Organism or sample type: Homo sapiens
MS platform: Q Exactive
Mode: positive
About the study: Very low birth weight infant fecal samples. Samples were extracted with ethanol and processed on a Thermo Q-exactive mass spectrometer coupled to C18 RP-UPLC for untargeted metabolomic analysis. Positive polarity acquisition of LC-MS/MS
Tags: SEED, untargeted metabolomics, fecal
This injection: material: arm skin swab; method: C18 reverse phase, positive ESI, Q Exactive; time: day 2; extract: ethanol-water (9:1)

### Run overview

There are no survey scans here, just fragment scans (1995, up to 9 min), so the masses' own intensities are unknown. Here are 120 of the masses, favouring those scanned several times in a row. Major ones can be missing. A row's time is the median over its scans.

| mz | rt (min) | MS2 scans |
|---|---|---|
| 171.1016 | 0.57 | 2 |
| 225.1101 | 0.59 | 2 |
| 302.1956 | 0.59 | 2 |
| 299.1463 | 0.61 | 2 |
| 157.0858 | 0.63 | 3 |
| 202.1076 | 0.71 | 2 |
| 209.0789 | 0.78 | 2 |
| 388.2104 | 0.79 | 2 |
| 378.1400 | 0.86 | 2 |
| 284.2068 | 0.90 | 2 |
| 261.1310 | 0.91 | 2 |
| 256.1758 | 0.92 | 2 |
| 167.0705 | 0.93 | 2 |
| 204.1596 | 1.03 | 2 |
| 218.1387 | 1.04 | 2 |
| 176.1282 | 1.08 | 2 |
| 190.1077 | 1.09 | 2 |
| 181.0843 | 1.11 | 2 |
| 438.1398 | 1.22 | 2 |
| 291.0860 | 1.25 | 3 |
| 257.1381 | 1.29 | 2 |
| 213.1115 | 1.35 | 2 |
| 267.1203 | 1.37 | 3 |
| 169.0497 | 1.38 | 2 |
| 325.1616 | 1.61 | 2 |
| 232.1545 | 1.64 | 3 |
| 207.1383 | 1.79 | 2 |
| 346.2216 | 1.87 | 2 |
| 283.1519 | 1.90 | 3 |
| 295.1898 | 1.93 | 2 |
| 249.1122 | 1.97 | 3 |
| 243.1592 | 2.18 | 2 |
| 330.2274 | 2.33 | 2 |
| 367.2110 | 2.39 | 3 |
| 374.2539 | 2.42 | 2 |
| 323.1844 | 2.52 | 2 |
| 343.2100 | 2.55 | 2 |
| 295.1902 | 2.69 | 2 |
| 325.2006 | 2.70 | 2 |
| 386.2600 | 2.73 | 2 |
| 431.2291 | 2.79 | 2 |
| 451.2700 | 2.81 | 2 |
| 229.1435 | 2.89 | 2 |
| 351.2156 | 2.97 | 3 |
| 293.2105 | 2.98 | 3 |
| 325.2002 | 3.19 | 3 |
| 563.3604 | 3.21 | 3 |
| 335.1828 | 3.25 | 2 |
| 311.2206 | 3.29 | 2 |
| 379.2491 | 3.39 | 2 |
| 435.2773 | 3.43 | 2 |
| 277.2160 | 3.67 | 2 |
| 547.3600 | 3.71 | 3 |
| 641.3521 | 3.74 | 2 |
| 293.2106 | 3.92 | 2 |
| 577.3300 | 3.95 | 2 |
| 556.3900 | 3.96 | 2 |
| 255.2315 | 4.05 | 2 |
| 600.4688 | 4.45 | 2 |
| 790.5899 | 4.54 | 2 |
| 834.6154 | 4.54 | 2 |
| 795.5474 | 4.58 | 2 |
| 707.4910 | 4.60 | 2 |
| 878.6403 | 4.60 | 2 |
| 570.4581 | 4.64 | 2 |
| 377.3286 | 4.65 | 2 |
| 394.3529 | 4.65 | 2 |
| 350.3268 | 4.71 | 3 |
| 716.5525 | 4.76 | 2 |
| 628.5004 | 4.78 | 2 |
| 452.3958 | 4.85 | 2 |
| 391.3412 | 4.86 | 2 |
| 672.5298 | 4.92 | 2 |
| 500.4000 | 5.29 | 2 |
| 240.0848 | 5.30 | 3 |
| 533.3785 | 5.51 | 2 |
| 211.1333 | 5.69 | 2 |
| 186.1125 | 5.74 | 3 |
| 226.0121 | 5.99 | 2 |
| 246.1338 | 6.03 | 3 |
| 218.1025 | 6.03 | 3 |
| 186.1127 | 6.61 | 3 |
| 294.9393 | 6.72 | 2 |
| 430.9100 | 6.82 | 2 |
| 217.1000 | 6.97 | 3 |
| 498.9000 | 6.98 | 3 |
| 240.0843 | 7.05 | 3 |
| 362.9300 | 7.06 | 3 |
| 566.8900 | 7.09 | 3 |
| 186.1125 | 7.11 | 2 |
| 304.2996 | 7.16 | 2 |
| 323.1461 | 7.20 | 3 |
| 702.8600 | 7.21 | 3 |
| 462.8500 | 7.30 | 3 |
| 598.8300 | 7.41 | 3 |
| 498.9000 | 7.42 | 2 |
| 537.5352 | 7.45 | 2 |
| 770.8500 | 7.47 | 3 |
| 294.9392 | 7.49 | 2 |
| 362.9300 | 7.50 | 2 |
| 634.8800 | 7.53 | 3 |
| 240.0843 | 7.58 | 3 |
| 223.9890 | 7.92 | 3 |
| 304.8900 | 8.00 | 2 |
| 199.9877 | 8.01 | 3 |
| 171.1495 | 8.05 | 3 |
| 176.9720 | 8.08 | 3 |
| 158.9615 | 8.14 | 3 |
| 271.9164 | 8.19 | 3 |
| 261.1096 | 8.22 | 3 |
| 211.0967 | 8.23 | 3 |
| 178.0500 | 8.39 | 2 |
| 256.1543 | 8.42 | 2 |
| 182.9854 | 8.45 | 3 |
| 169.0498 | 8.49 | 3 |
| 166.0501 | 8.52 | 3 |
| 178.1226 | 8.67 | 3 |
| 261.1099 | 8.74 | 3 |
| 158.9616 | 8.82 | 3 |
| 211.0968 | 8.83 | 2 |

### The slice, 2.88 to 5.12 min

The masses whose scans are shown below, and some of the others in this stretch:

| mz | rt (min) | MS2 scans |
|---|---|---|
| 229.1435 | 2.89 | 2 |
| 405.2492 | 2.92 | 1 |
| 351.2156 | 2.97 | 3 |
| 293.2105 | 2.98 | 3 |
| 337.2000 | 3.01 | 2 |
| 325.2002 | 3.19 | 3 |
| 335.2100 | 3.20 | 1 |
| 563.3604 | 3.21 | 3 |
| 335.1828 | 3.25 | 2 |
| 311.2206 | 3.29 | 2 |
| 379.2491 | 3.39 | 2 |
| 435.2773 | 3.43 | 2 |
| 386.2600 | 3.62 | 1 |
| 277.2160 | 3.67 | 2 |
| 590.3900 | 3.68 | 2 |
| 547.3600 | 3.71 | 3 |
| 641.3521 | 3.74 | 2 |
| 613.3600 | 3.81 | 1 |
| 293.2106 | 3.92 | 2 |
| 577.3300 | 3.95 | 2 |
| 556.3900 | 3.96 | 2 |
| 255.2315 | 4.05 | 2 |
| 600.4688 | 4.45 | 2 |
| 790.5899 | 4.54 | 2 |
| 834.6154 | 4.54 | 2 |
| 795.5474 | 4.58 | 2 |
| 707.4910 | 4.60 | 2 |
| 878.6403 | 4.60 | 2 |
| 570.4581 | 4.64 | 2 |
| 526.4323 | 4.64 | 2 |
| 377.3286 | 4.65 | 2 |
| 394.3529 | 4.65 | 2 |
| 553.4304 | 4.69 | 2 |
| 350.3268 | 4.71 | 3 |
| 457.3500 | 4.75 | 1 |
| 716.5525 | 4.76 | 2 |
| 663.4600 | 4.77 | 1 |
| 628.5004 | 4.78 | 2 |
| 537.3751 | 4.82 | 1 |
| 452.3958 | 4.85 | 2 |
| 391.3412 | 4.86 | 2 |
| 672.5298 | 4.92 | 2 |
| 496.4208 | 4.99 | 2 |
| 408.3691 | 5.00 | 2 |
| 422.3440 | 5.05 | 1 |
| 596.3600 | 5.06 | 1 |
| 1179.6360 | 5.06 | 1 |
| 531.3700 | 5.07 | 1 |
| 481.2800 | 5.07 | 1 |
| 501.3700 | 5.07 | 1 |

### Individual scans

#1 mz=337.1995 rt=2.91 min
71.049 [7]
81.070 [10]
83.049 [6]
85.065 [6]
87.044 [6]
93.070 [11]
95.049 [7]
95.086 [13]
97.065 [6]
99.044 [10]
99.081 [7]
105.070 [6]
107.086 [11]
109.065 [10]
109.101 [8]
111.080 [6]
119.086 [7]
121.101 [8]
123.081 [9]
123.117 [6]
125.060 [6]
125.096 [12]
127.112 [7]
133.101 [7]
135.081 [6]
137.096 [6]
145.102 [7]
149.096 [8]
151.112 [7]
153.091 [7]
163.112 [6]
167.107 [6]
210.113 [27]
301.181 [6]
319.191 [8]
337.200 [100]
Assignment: Ion formula probably C19H29O5+. This scan alone may not settle the call. Confidence 0.72.
Fragment ions:
71.049: C4H7O+
81.070: C6H9+
83.049: C5H7O+
85.065: C5H9O+
87.044: C4H7O2+
93.070: C7H9+
95.049: C6H7O+
95.086: C7H11+
97.065: C6H9O+
99.044: C5H7O2+
99.081: C6H11O+
105.070: C8H9+
107.086: C8H11+
109.065: C7H9O+
109.101: C8H13+
111.080: C7H11O+
119.086: C9H11+
123.117: C9H15+
125.060: C7H9O2+
127.112: C8H15O+
133.101: C10H13+
135.081: C9H11O+
137.096: C9H13O+
145.102: C11H13+
149.096: C10H13O+
151.112: C10H15O+
153.091: C9H13O2+
163.112: C11H15O+
167.107: C10H15O2+
301.181: C19H25O3+ loss of 2 H2O
319.191: C19H27O4+ loss of H2O
337.200: C19H29O5+ (precursor)

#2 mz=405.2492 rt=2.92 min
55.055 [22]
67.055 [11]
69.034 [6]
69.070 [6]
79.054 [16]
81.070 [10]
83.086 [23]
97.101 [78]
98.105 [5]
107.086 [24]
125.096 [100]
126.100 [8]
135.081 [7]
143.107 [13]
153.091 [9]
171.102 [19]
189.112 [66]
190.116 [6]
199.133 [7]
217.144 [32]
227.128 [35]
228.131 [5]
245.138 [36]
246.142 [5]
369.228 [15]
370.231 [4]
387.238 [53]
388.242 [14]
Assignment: Ion formula probably C20H37O8+.
Fragment ions:
55.055: C4H7+
67.055: C5H7+
69.034: C4H5O+
69.070: C5H9+
79.054: C6H7+
81.070: C6H9+
83.086: C6H11+
97.101: C7H13+
107.086: C8H11+
135.081: C9H11O+
143.107: C8H15O2+
153.091: C9H13O2+
171.102: C9H15O3+
189.112: C9H17O4+
199.133: C11H19O3+
217.144: C11H21O4+
227.128: C12H19O4+
245.138: C12H21O5+
369.228: C20H33O6+ loss of 2 H2O
387.238: C20H35O7+ loss of H2O

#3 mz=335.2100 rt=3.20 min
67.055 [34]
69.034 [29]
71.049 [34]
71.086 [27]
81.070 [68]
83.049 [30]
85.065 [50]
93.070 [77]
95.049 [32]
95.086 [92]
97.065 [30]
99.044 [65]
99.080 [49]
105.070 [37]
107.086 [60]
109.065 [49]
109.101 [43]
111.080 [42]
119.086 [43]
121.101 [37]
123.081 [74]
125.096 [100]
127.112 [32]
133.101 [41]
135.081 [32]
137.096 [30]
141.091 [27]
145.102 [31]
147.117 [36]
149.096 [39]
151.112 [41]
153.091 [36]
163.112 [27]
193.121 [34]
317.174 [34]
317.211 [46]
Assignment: Fragments with one fitting formula: 147.117 C11H15+, 145.102 C11H13+, 133.101 C10H13+, 119.086 C9H11+, 109.101 C8H13+, 107.086 C8H11+, 105.070 C8H9+, 95.086 C7H11+, 93.070 C7H9+, 81.070 C6H9+, 71.086 C5H11+, 67.055 C5H7+. Formula: undetermined. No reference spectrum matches.

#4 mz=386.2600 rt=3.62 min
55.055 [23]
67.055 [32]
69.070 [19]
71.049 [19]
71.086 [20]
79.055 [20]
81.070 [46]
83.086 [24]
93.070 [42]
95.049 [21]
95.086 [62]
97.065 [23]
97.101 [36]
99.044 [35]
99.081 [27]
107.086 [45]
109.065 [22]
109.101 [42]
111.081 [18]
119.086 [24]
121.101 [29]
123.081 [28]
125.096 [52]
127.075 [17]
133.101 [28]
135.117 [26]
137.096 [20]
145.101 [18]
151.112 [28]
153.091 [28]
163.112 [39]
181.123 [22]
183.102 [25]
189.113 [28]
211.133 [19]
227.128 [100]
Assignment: Fragments with one fitting formula: 145.101 C11H13+, 135.117 C10H15+, 133.101 C10H13+, 119.086 C9H11+, 109.101 C8H13+, 107.086 C8H11+, 97.101 C7H13+, 95.086 C7H11+, 93.070 C7H9+, 83.086 C6H11+, 81.070 C6H9+, 79.055 C6H7+, 71.086 C5H11+, 69.070 C5H9+, 67.055 C5H7+, 55.055 C4H7+. Formula: undetermined. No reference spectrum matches.

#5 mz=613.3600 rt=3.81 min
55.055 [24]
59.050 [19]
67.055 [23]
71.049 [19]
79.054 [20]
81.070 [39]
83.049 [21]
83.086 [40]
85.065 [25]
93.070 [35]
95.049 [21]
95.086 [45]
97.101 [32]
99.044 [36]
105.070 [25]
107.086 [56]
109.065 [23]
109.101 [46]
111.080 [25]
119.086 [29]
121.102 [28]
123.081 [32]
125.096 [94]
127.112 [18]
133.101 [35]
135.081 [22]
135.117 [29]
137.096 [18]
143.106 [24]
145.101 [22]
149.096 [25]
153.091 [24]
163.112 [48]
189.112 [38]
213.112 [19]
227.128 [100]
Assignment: Ion formula probably C32H53O11+. This ion alone may not settle the call. Confidence 0.62.
Fragment ions:
55.055: C4H7+
59.050: C3H7O+
67.055: C5H7+
71.049: C4H7O+
79.054: C6H7+
81.070: C6H9+
83.049: C5H7O+
83.086: C6H11+
85.065: C5H9O+
93.070: C7H9+
95.049: C6H7O+
95.086: C7H11+
97.101: C7H13+
99.044: C5H7O2+
105.070: C8H9+
107.086: C8H11+
109.065: C7H9O+
109.101: C8H13+
111.080: C7H11O+
119.086: C9H11+
127.112: C8H15O+
133.101: C10H13+
135.081: C9H11O+
135.117: C10H15+
137.096: C9H13O+
143.106: C8H15O2+
145.101: C11H13+
149.096: C10H13O+
153.091: C9H13O2+
163.112: C11H15O+
189.112: C9H17O4+
213.112: C11H17O4+
227.128: C12H19O4+

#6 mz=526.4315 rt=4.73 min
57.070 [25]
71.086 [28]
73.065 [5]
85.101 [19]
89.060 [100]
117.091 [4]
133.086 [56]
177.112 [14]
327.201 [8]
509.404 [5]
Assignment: [M+NH4]+ of C27H56O8; a weak lead is CCCCCCCCCCCCCOCCOCCOCCOCCOCCOCCOCCO or something close to it. Confidence 0.69. Likely class: Organooxygen compounds.
Fragment ions:
57.070: C4H9+
71.086: C5H11+
73.065: C4H9O+
85.101: C6H13+
117.091: C6H13O2+
327.201: C14H31O8+
509.404: C27H57O8+ loss of NH3

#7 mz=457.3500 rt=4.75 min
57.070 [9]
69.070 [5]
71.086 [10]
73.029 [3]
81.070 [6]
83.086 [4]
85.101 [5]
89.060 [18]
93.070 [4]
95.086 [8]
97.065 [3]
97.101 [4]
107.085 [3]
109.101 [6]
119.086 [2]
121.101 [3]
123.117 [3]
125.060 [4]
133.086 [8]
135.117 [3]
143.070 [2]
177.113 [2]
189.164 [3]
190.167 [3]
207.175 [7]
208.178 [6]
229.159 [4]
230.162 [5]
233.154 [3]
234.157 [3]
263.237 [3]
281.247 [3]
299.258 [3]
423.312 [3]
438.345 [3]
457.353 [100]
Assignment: Likely formula C24H50O6 ([M+Na]+, ion C24H50NaO6+). This ion alone may not settle the call. Confidence 0.84.
Fragment ions:
57.070: C4H9+
69.070: C5H9+
71.086: C5H11+
73.029: C3H5O2+
81.070: C6H9+
83.086: C6H11+
85.101: C6H13+
93.070: C7H9+
95.086: C7H11+
97.065: C6H9O+
97.101: C7H13+
107.085: C8H11+
109.101: C8H13+
119.086: C9H11+
123.117: C9H15+
125.060: C7H9O2+
135.117: C10H15+
143.070: C7H11O3+
189.164: C14H21+
207.175: C14H23O+
281.247: C16H34NaO2+
299.258: C18H35O3+
457.353: C24H50NaO6+ (precursor)

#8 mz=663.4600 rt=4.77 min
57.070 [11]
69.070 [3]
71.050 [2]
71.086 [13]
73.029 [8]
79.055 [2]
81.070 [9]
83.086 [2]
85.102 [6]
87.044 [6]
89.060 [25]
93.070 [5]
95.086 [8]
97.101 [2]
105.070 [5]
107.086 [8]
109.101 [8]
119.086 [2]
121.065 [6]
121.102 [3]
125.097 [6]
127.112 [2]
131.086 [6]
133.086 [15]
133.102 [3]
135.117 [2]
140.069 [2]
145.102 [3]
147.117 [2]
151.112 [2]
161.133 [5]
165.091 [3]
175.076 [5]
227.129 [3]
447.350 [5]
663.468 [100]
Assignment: Fragments with one fitting formula: 161.133 C12H17+, 147.117 C11H15+, 145.102 C11H13+, 135.117 C10H15+, 133.102 C10H13+, 131.086 C10H11+, 121.065 C8H9O+, 119.086 C9H11+, 109.101 C8H13+, 107.086 C8H11+, 105.070 C8H9+, 97.101 C7H13+, 95.086 C7H11+, 93.070 C7H9+, 89.060 C4H9O2+, 87.044 C4H7O2+, 85.102 C6H13+, 83.086 C6H11+, 81.070 C6H9+, 79.055 C6H7+, 73.029 C3H5O2+, 71.086 C5H11+, 71.050 C4H7O+, 69.070 C5H9+, 57.070 C4H9+. Formula: undetermined. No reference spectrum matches.

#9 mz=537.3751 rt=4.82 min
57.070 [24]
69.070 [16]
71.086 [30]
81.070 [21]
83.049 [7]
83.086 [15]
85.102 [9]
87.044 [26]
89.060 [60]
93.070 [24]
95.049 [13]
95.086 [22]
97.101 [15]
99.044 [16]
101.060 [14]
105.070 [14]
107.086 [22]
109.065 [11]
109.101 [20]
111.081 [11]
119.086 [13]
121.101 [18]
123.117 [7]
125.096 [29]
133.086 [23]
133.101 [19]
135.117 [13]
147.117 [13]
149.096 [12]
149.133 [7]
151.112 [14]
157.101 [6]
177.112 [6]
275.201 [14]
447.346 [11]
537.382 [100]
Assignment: Fragments with one fitting formula: 157.101 C12H13+, 149.133 C11H17+, 147.117 C11H15+, 135.117 C10H15+, 133.101 C10H13+, 123.117 C9H15+, 119.086 C9H11+, 109.101 C8H13+, 107.086 C8H11+, 105.070 C8H9+, 97.101 C7H13+, 95.086 C7H11+, 93.070 C7H9+, 89.060 C4H9O2+, 87.044 C4H7O2+, 85.102 C6H13+, 83.086 C6H11+, 81.070 C6H9+, 71.086 C5H11+, 69.070 C5H9+, 57.070 C4H9+. Tentative formulas, best first: C31H53O7+, score 0.24. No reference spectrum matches.

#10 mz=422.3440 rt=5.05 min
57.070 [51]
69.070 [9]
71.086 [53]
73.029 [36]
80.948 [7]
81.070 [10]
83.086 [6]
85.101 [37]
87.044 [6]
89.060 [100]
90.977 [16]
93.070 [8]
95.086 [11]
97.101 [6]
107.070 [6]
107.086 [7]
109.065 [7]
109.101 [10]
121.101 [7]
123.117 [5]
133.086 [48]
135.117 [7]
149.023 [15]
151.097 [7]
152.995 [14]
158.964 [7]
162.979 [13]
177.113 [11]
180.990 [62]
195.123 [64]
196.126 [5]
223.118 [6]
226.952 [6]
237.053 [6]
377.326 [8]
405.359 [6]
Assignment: Fragments with one fitting formula: 135.117 C10H15+, 123.117 C9H15+, 109.101 C8H13+, 107.086 C8H11+, 107.070 C4H11O3+, 97.101 C7H13+, 95.086 C7H11+, 93.070 C7H9+, 89.060 C4H9O2+, 87.044 C4H7O2+, 85.101 C6H13+, 83.086 C6H11+, 81.070 C6H9+, 73.029 C3H5O2+, 71.086 C5H11+, 69.070 C5H9+, 57.070 C4H9+. Formula: undetermined. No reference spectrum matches.

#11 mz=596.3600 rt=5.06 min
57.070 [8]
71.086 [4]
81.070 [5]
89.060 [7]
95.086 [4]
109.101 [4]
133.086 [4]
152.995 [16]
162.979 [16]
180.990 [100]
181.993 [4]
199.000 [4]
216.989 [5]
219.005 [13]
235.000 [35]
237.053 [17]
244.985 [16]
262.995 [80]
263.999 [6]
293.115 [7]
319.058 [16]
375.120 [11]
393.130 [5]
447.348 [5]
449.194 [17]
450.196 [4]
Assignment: Likely formula C28H51O10P ([M+NH4]+, ion C28H55NO10P+). Confidence 0.79.
Fragment ions:
57.070: C4H9+
71.086: C5H11+
81.070: C6H9+
89.060: C4H9O2+
95.086: C7H11+
109.101: C8H13+
133.086: C6H13O3+
152.995: C3H6O5P+
162.979: C4H4O5P+
180.990: C4H6O6P+
199.000: C4H8O7P+
216.989: C7H6O6P+
219.005: C7H8O6P+
235.000: C7H8O7P+
237.053: C8H14O6P+
244.985: C8H6O7P+
262.995: C8H8O8P+
293.115: C12H22O6P+
319.058: C12H16O8P+
Possible structures for C28H51O10P [M+NH4]+ (probability):
CCCCOC(=O)CC(C(=O)OCCCC)P(=O)(OCCCC)C(CC(=O)OCCCC)C(=O)OCCCC (in silico) 16%
not listed 84%

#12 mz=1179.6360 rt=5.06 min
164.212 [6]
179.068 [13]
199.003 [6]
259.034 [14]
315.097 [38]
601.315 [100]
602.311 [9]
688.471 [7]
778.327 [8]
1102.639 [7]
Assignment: Elutes with scan 11, and together they fit one molecule, C28H51O10P, as [M+NH4]+ there and [2M+Na]+ here. That would make the ion C56H102NaO20P2+.

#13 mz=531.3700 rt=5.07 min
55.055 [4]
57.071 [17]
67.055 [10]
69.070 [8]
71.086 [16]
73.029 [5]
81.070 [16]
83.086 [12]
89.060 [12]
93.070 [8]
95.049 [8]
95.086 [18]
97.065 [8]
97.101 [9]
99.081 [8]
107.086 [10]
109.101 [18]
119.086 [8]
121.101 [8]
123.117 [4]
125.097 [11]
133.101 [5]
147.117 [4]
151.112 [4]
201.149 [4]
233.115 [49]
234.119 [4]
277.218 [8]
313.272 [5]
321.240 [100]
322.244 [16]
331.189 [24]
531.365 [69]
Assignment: Fragments with one fitting formula: 119.086 C9H11+, 109.101 C8H13+, 107.086 C8H11+, 97.101 C7H13+, 97.065 C6H9O+, 95.086 C7H11+, 93.070 C7H9+, 89.060 C4H9O2+, 83.086 C6H11+, 81.070 C6H9+, 71.086 C5H11+, 69.070 C5H9+, 67.055 C5H7+, 57.071 C4H9+. Formula: undetermined. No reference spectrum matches.

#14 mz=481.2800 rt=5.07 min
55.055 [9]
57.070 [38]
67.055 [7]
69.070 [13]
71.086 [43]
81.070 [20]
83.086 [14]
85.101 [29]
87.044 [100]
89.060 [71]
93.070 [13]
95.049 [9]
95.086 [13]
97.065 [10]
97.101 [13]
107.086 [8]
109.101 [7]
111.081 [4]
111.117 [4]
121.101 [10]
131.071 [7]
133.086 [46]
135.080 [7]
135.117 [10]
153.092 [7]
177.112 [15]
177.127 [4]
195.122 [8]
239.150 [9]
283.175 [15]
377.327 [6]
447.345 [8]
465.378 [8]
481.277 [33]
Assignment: Likely formula C24H42O8 ([M+Na]+, ion C24H42NaO8+). This ion alone may not settle the call. Confidence 0.72.
Fragment ions:
55.055: C4H7+
57.070: C4H9+
67.055: C5H7+
69.070: C5H9+
71.086: C5H11+
81.070: C6H9+
83.086: C6H11+
85.101: C6H13+
87.044: C4H7O2+
89.060: C4H9O2+
93.070: C7H9+
95.049: C6H7O+
95.086: C7H11+
97.065: C6H9O+
97.101: C7H13+
107.086: C8H11+
109.101: C8H13+
111.081: C7H11O+
111.117: C8H15+
131.071: C6H11O3+
133.086: C6H13O3+
135.080: C9H11O+
135.117: C10H15+
153.092: C9H13O2+
177.112: C8H17O4+
177.127: C12H17O+
195.122: C8H19O5+
239.150: C10H23O6+
283.175: C12H27O7+
481.277: C24H42NaO8+ (precursor)

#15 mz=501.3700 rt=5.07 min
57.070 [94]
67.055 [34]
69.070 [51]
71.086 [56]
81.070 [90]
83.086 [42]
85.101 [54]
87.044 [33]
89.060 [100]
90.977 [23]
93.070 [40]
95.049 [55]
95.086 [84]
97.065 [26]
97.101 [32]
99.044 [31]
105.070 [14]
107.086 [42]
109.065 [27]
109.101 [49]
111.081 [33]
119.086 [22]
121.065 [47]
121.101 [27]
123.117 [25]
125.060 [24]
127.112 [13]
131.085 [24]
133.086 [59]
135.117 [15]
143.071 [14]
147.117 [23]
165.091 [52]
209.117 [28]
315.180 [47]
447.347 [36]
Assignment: Fragments with one fitting formula: 147.117 C11H15+, 135.117 C10H15+, 131.085 C10H11+, 123.117 C9H15+, 119.086 C9H11+, 109.101 C8H13+, 107.086 C8H11+, 105.070 C8H9+, 97.101 C7H13+, 95.086 C7H11+, 93.070 C7H9+, 89.060 C4H9O2+, 87.044 C4H7O2+, 85.101 C6H13+, 83.086 C6H11+, 81.070 C6H9+, 71.086 C5H11+, 69.070 C5H9+, 67.055 C5H7+, 57.070 C4H9+. Formula: undetermined. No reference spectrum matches.

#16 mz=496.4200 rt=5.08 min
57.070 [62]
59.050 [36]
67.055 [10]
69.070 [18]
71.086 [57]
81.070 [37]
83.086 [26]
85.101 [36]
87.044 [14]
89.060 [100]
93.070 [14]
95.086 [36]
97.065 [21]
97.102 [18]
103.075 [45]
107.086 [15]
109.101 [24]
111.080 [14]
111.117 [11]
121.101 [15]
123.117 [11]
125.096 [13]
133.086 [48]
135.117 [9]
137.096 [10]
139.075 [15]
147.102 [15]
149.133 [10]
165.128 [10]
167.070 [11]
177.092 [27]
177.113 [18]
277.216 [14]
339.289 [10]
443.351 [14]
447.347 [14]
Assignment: [M+NH4]+ of C26H54O7; a weak lead is 3,6,9,12,15,18-Hexaoxadotriacontan-1-ol, CCCCCCCCCCCCCCOCCOCCOCCOCCOCCOCCO or something close to it. Confidence 0.62. Likely class: Organooxygen compounds.
Fragment ions:
57.070: C4H9+
59.050: C3H7O+
67.055: C5H7+
69.070: C5H9+
71.086: C5H11+
81.070: C6H9+
83.086: C6H11+
85.101: C6H13+
87.044: C4H7O2+
93.070: C7H9+
95.086: C7H11+
97.065: C6H9O+
97.102: C7H13+
103.075: C5H11O2+
107.086: C8H11+
109.101: C8H13+
111.080: C7H11O+
111.117: C8H15+
123.117: C9H15+
135.117: C10H15+
137.096: C9H13O+
139.075: C8H11O2+
147.102: C7H15O3+
149.133: C11H17+
165.128: C11H17O+
167.070: C9H11O3+
177.092: C11H13O2+

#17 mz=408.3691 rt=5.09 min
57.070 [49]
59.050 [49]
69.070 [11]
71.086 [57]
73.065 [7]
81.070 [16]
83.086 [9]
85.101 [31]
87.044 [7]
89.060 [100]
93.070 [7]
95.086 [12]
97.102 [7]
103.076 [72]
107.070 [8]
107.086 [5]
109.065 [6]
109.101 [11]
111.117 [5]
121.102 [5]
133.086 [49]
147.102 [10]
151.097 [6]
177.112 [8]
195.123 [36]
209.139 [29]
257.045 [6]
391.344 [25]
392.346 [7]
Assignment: [M+NH4]+ of C22H46O5; a weak lead is 1-[2-[2-[2-(2-methoxyethoxy)ethoxy]ethoxy]ethoxy]tridecane, CCCCCCCCCCCCCOCCOCCOCCOCCOC or something close to it. Confidence 0.69. Likely class: Organooxygen compounds.
Fragment ions:
57.070: C4H9+
59.050: C3H7O+
69.070: C5H9+
71.086: C5H11+
73.065: C4H9O+
81.070: C6H9+
83.086: C6H11+
85.101: C6H13+
87.044: C4H7O2+
93.070: C7H9+
95.086: C7H11+
97.102: C7H13+
103.076: C5H11O2+
107.070: C4H11O3+
107.086: C8H11+
109.065: C7H9O+
109.101: C8H13+
111.117: C8H15+
147.102: C7H15O3+
151.097: C6H15O4+
195.123: C8H19O5+
209.139: C9H21O5+
391.344: C22H47O5+ loss of NH3

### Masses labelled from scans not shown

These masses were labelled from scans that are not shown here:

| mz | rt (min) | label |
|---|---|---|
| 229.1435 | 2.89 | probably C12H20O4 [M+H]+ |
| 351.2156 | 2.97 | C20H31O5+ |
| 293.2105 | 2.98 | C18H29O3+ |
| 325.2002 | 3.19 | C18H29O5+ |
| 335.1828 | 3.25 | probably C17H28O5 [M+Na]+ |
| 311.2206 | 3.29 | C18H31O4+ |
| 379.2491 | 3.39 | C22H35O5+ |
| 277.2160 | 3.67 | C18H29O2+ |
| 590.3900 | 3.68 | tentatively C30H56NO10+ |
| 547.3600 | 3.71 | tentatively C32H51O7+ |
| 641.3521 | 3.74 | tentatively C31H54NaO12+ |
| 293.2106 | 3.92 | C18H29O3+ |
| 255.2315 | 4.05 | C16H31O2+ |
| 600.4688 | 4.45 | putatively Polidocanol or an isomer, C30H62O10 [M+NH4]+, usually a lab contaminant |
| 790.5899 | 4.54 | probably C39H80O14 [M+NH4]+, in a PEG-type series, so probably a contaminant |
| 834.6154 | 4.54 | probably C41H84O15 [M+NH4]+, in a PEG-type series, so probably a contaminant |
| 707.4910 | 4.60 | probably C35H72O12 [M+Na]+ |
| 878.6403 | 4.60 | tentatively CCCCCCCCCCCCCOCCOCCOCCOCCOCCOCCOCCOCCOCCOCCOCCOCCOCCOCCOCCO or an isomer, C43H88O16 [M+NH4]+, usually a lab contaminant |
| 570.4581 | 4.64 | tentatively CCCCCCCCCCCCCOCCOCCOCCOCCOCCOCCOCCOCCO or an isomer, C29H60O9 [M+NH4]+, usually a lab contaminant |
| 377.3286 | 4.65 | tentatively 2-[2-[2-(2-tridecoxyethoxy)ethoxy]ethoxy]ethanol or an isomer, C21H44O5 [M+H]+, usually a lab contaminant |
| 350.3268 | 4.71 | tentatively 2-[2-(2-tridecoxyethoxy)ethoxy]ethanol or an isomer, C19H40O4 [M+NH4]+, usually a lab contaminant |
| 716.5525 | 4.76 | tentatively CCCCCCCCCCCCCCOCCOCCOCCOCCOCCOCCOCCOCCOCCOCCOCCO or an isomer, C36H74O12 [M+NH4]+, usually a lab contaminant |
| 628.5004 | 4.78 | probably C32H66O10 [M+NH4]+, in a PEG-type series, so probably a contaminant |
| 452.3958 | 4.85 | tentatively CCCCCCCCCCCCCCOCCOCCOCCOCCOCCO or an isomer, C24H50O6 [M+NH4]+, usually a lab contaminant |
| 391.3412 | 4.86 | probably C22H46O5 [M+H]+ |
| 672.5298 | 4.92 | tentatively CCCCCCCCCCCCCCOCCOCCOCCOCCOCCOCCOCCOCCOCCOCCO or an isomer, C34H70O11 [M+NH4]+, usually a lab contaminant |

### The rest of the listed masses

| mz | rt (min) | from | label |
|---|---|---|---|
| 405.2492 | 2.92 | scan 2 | tentatively C20H37O8+ |
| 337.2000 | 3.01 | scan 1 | tentatively C19H29O5+ |
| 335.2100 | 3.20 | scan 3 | not assigned |
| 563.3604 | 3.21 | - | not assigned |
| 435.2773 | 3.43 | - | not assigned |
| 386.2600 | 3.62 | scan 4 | not assigned |
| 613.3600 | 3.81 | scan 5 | tentatively C32H53O11+ |
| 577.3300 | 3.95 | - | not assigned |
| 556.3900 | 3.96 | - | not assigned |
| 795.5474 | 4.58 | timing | probably [M+Na]+ of the molecule that gives 790.5899 (C39H80O14), in a PEG-type series, so probably a contaminant |
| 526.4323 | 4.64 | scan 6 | tentatively CCCCCCCCCCCCCOCCOCCOCCOCCOCCOCCOCCO or an isomer, C27H56O8 [M+NH4]+, usually a lab contaminant |
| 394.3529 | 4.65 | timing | probably [M+NH4]+ of the molecule that gives 377.3286 (C21H44O5), usually a lab contaminant |
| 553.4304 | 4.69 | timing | probably [M+H]+ of the molecule that gives 570.4581 (tentatively CCCCCCCCCCCCCOCCOCCOCCOCCOCCOCCOCCOCCO or an isomer), usually a lab contaminant |
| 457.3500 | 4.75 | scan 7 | probably C24H50O6 [M+Na]+ |
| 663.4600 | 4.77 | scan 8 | not assigned |
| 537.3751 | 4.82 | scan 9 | not assigned |
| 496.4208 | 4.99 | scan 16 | tentatively 3,6,9,12,15,18-Hexaoxadotriacontan-1-ol or an isomer, C26H54O7 [M+NH4]+, usually a lab contaminant |
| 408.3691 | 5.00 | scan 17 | tentatively 1-[2-[2-[2-(2-methoxyethoxy)ethoxy]ethoxy]ethoxy]tridecane or an isomer, C22H46O5 [M+NH4]+, usually a lab contaminant |
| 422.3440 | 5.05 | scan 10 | not assigned |
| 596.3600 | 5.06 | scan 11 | probably C28H51O10P [M+NH4]+ |
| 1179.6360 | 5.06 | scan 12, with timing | probably [2M+Na]+ of the molecule that gives 596.3600 (C28H51O10P) |
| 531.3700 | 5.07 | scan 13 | not assigned |
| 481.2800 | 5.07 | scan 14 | probably C24H42O8 [M+Na]+ |
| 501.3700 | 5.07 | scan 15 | not assigned |

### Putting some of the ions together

- At 4.54 min, 2 masses probably come from one molecule, C39H80O14, in a PEG-type series, so probably a contaminant: 790.5899 [M+NH4]+ and 795.5474 [M+Na]+.
- At 4.64 min, 2 masses probably come from one molecule, tentatively CCCCCCCCCCCCCOCCOCCOCCOCCOCCOCCOCCOCCO or an isomer (C29H60O9), usually a lab contaminant: 570.4581 [M+NH4]+ and 553.4304 [M+H]+.
- At 4.65 min, 2 masses probably come from one molecule, tentatively 2-[2-[2-(2-tridecoxyethoxy)ethoxy]ethoxy]ethanol or an isomer (C21H44O5), usually a lab contaminant: 377.3286 [M+H]+ and 394.3529 [M+NH4]+.
- At 5.06 min, 2 masses probably come from one molecule, C28H51O10P: 596.3600 [M+NH4]+ and 1179.6360 [2M+Na]+.